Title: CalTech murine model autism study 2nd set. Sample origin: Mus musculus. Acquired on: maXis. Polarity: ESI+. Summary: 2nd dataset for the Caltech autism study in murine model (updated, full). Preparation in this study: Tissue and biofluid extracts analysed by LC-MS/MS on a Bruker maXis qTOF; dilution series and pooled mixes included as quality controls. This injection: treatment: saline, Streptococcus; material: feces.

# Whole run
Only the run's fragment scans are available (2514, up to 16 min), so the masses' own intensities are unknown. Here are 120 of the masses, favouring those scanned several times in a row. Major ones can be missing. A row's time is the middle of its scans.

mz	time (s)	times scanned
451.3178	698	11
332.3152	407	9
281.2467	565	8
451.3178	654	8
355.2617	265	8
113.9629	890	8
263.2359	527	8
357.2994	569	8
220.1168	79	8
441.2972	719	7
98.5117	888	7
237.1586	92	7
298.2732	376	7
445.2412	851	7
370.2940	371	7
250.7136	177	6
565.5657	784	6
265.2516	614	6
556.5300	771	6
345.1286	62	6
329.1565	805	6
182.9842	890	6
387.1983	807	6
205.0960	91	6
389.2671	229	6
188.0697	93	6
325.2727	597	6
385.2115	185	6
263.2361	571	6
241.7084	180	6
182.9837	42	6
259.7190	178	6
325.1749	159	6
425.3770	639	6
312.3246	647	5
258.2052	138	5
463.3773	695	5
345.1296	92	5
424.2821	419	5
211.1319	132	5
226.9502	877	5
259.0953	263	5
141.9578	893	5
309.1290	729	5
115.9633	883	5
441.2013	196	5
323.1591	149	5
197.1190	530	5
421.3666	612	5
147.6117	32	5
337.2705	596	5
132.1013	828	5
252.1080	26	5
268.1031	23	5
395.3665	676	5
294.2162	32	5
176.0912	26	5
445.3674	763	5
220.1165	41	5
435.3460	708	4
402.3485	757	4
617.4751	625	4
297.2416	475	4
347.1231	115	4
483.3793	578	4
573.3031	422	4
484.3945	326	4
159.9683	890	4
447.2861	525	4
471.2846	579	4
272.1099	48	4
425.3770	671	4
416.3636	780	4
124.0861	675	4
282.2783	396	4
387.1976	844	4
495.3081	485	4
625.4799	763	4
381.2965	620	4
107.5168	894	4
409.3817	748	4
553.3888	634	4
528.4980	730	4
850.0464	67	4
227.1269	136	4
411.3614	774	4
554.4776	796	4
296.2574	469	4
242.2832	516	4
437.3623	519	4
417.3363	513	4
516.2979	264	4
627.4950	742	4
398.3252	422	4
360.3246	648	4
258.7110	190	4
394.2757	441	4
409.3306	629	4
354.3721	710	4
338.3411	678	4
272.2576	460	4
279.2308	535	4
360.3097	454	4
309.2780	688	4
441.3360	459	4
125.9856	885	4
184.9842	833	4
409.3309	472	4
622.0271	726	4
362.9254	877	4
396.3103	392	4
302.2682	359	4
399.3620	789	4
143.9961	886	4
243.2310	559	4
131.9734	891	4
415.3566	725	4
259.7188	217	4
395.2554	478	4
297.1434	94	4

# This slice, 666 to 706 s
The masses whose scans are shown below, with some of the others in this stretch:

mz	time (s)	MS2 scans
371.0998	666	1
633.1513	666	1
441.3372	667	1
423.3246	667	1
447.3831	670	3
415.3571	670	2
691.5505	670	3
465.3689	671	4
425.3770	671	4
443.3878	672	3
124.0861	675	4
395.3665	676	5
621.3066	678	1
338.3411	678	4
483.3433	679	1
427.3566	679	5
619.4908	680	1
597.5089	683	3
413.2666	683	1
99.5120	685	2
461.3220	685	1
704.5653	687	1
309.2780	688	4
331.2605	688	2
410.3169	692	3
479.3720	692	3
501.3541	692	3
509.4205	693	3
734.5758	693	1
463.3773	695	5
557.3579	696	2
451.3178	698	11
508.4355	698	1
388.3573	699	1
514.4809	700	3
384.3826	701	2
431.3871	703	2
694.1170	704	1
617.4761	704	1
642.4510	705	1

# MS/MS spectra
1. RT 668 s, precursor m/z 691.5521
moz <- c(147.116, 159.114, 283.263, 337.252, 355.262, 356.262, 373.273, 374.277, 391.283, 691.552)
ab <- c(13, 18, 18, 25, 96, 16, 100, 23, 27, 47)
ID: Best ion formula, uncertain: C42H75O7+. This scan alone may not settle the call. Confidence 0.77.
Annotated peaks: 147.116 C11H15+ | 283.263 C18H35O2+ | 337.252 C24H33O+ | 355.262 C24H35O2+ | 373.273 C24H37O3+ | 391.283 C24H39O4+ | 691.552 precursor

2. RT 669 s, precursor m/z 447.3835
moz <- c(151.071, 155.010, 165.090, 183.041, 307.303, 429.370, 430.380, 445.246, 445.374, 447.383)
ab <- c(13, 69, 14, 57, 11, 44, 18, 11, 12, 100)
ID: Likely formula C29H50O3 ([M+H]+, ion C29H51O3+).

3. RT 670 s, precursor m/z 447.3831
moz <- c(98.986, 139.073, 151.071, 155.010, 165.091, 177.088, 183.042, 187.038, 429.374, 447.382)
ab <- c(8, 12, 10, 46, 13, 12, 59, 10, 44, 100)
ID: Best ion formula, uncertain: C29H51O3+.

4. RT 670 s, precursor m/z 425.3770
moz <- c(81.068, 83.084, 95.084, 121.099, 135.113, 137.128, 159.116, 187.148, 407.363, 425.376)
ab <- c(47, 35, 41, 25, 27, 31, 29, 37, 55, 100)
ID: Ion formula C30H49O+; adduct and structure open. Much of the strong signal is not assigned to this ion.

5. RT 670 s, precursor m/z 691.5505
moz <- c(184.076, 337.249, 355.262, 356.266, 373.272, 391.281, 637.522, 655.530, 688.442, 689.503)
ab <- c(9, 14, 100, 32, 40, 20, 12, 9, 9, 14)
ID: Best ion formula, uncertain: C42H75O7+. This scan alone may not settle the call. Confidence 0.81.
Annotated peaks: 355.262 C24H35O2+ | 373.272 C24H37O3+ | 391.281 C24H39O4+

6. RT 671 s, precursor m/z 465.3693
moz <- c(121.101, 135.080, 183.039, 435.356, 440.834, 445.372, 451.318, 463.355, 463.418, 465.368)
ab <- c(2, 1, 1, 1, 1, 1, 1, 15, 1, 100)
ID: Best ion formula, uncertain: C30H50NaO2+. This scan alone may not settle the call.

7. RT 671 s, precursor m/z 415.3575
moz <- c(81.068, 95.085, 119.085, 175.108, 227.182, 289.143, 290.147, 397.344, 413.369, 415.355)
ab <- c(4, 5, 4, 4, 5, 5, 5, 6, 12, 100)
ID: Best ion formula, uncertain: C28H47O2+. This scan alone may not settle the call.

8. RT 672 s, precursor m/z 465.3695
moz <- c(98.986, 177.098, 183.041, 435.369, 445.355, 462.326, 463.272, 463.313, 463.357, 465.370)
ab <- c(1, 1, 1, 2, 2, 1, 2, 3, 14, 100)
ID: Best ion formula, uncertain: C30H50NaO2+. This scan alone may not settle the call.

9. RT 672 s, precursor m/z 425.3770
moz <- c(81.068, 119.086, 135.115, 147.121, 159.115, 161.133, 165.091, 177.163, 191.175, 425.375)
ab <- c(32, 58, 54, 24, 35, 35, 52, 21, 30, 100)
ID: Ion formula C30H49O+; adduct and structure open. Much of the strong signal is not assigned to this ion.

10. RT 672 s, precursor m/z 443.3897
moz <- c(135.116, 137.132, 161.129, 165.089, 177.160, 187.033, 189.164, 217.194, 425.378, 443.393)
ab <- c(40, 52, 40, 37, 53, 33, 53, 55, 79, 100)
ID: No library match. No formula scored well. Mass differences fit H2O to 425.378. By mass alone: 137.132 C10H17+, 135.116 C10H15+.

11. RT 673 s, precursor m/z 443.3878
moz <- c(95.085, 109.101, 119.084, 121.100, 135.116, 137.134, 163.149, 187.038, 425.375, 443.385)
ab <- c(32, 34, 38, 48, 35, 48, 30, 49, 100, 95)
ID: Ion formula C30H51O2+; adduct and structure open.

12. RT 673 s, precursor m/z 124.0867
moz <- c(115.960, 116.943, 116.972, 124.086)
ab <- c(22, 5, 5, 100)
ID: Best ion formula, uncertain: C6H10N3+.

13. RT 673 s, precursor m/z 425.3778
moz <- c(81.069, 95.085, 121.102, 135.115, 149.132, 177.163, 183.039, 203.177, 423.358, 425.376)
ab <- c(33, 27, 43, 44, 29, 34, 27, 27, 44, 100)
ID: Ion formula C30H49O+; adduct and structure open.

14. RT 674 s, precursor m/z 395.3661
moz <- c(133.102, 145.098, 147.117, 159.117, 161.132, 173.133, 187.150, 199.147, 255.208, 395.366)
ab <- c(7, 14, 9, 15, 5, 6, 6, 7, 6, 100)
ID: Best ion formula, uncertain: C29H47+.

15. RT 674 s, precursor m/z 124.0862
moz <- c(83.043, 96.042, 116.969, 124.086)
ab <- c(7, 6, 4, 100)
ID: Best ion formula, uncertain: C6H10N3+. This scan alone may not settle the call.

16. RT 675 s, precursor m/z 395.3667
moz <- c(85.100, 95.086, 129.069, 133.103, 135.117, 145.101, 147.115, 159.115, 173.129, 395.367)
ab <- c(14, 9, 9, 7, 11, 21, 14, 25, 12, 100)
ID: Best ion formula, uncertain: C29H47+.

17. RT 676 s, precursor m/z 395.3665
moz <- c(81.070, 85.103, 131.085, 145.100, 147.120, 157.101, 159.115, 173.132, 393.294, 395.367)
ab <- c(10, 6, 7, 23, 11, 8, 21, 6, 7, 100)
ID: Ion formula C29H47+; adduct and structure open. This scan alone may not settle the call.

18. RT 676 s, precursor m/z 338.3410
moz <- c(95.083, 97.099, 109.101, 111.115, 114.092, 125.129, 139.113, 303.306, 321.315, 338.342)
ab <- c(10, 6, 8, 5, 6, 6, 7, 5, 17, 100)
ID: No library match. No formula scored well. By mass alone: 109.101 C8H13+.

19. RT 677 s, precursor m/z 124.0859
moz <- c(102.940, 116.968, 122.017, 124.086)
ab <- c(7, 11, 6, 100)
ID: Likely inorganic or metal-containing ion. This scan alone may not settle the call. Confidence 0.75.

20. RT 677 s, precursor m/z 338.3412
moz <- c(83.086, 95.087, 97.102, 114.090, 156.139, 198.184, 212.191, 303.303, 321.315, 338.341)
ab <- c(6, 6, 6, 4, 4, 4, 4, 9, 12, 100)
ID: Likely formula C22H43NO ([M+H]+, ion C22H44NO+).

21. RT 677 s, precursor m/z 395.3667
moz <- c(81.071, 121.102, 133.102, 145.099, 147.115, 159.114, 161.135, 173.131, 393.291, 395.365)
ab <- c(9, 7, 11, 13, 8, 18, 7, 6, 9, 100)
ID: Best ion formula, uncertain: C29H47+.

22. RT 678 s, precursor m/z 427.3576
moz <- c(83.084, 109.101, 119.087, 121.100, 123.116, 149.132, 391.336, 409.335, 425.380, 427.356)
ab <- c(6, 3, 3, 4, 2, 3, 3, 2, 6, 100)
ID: Ion formula C29H47O2+; adduct and structure open. This scan alone may not settle the call.

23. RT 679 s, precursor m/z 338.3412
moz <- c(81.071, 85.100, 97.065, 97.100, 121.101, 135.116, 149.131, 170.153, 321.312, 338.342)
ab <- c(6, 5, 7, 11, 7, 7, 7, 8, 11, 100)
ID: Ion formula C22H44NO+; adduct and structure open.

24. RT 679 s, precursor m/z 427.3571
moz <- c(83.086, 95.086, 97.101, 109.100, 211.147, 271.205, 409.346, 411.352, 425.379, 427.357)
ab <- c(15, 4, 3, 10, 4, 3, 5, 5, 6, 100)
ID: Best ion formula, uncertain: C29H47O2+.

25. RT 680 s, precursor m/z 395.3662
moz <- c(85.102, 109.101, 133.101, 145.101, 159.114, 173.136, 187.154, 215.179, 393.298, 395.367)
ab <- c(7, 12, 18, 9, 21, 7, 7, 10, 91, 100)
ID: Best ion formula, uncertain: C29H47+. This scan alone may not settle the call.

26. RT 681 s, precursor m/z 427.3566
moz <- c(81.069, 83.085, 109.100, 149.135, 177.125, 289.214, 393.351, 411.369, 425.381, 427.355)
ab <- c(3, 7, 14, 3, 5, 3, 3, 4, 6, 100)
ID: Ion formula C29H47O2+; adduct and structure open. Confidence 0.99.
Annotated peaks: 81.069 C6H9+ | 83.085 C6H11+ | 109.100 C8H13+ | 289.214 C19H29O2+ (C10H18 lost) | 427.355 precursor

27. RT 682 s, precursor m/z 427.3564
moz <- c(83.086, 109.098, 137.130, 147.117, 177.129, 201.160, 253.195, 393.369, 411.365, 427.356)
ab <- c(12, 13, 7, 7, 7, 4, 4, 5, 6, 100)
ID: Best ion formula, uncertain: C29H47O2+.

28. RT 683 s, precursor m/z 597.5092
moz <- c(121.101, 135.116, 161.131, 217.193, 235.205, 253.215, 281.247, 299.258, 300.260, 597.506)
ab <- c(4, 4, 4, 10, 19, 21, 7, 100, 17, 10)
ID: Best ion formula, uncertain: C36H69O6+. Confidence 0.81.
Annotated peaks: 121.101 C9H13+ | 217.193 C16H25+ | 235.205 C16H27O+ | 253.215 C16H29O2+ | 281.247 C18H33O2+ | 299.258 C18H35O3+ | 597.506 precursor

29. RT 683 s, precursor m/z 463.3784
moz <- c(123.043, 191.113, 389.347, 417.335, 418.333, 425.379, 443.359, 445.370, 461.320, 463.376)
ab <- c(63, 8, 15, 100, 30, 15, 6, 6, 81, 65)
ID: Best ion formula, uncertain: C29H51O4+. This scan alone may not settle the call. Confidence 0.66.
Annotated peaks: 123.043 C7H7O2+ | 417.335 C27H45O3+ (C2H6O lost) | 463.376 precursor

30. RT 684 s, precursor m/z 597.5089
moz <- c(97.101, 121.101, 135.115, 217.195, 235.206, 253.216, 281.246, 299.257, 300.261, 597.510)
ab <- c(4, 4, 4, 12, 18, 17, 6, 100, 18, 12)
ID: Best ion formula, uncertain: C36H69O6+. Confidence 0.81.
Annotated peaks: 253.216 C16H29O2+ | 281.246 C18H33O2+ | 299.257 C18H35O3+ | 597.510 precursor

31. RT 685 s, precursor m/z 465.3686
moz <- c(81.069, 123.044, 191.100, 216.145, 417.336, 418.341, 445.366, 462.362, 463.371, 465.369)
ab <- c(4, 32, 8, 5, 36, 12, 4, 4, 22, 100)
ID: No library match. No formula scored well. By mass alone: 123.044 C7H7O2+, 81.069 C6H9+.

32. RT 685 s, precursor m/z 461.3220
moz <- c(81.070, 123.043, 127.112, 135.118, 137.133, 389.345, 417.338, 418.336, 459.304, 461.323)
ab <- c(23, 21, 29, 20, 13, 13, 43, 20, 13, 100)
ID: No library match. No formula scored well. By mass alone: 123.043 C7H7O2+.

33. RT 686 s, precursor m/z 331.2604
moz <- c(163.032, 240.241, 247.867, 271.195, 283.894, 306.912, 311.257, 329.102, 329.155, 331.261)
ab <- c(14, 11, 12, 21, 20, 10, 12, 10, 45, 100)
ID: Ion formula C20H36NaO2+; adduct and structure open. Another ion of the same compound would help confirm this.

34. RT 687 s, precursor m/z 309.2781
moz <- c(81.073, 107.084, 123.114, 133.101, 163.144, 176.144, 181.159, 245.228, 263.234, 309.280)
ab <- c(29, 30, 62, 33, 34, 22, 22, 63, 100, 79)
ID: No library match. No formula scored well.

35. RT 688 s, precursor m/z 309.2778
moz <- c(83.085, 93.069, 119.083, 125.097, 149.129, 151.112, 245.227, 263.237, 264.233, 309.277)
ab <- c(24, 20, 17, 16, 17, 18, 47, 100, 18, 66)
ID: Ion formula C20H37O2+; adduct and structure open.

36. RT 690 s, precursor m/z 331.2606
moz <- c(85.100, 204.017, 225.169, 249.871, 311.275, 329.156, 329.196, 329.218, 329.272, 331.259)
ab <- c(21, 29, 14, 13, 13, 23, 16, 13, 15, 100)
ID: Ion formula C20H36NaO2+; adduct and structure open. Another ion of the same compound would help confirm this. Much of the strong signal is not assigned to this ion.

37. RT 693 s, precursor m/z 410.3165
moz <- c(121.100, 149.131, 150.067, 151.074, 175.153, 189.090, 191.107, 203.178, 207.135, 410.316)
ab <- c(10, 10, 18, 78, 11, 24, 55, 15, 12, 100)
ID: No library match. No formula scored well.

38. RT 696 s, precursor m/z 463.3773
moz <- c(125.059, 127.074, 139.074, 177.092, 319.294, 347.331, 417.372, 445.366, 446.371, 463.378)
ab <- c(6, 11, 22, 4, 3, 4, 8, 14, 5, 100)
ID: Ion formula C29H51O4+; adduct and structure open. Confidence 0.99.
Annotated peaks: 125.059 C7H9O2+ | 127.074 C7H11O2+ | 139.074 C8H11O2+ | 417.372 C28H49O2+ (CH2O2 lost) | 445.366 C29H49O3+ (H2O lost) | 463.378 precursor

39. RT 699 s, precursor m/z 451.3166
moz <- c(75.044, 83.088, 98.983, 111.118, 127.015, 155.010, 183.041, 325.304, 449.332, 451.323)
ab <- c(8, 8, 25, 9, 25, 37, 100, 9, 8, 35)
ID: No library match. Ranked ion formulas (unconfirmed): C23H48O6P+ 0.50. By mass alone: 75.044 C3H7O2+.

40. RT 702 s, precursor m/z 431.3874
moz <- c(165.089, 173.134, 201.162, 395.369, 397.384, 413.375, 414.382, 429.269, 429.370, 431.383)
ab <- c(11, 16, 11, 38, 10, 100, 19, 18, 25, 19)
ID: Ion formula C29H51O2+; adduct and structure open. Confidence 0.99.
Annotated peaks: 201.162 C15H21+ | 413.375 C29H49O+ (H2O lost) | 414.382 C29H50O+• | 431.383 precursor

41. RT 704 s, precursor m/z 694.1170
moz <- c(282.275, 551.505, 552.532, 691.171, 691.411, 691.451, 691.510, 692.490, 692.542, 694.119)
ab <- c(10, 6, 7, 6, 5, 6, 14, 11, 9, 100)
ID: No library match. No formula scored well.

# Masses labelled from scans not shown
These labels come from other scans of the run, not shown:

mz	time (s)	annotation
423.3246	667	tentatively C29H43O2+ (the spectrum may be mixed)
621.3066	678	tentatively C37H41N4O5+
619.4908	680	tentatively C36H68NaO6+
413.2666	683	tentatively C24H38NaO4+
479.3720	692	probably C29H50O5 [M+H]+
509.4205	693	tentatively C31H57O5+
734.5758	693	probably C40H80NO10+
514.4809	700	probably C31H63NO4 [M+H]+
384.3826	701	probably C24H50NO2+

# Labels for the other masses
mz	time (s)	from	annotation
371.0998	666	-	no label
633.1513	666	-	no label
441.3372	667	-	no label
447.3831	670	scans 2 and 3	probably C29H50O3 [M+H]+
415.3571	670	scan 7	tentatively C28H47O2+
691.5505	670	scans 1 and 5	tentatively C42H75O7+
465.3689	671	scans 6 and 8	tentatively C30H50NaO2+
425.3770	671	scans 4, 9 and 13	probably C30H49O+ (the spectrum may be mixed)
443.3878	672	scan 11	probably C30H51O2+
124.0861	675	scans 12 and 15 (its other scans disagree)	tentatively C6H10N3+
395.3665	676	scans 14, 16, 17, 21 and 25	tentatively C29H47+
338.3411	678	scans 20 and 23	probably C22H43NO [M+H]+
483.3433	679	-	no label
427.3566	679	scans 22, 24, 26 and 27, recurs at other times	probably C29H47O2+ (perhaps background, or a peak's tail)
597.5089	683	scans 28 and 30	tentatively C36H69O6+
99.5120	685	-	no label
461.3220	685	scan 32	no label
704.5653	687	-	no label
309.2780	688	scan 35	probably C20H37O2+
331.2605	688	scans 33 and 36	probably C20H36NaO2+
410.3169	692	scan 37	no label
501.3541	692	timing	probably [M+Na]+ of the molecule that gives 479.3720 (C29H50O5)
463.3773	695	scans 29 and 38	tentatively C29H51O4+
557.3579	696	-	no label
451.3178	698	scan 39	no label
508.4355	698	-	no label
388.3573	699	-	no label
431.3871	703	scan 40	C29H51O2+
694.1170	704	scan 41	no label
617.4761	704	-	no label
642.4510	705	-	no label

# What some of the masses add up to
- At 692 s, 2 masses probably come from one molecule, C29H50O5: 479.3720 [M+H]+ and 501.3541 [M+Na]+.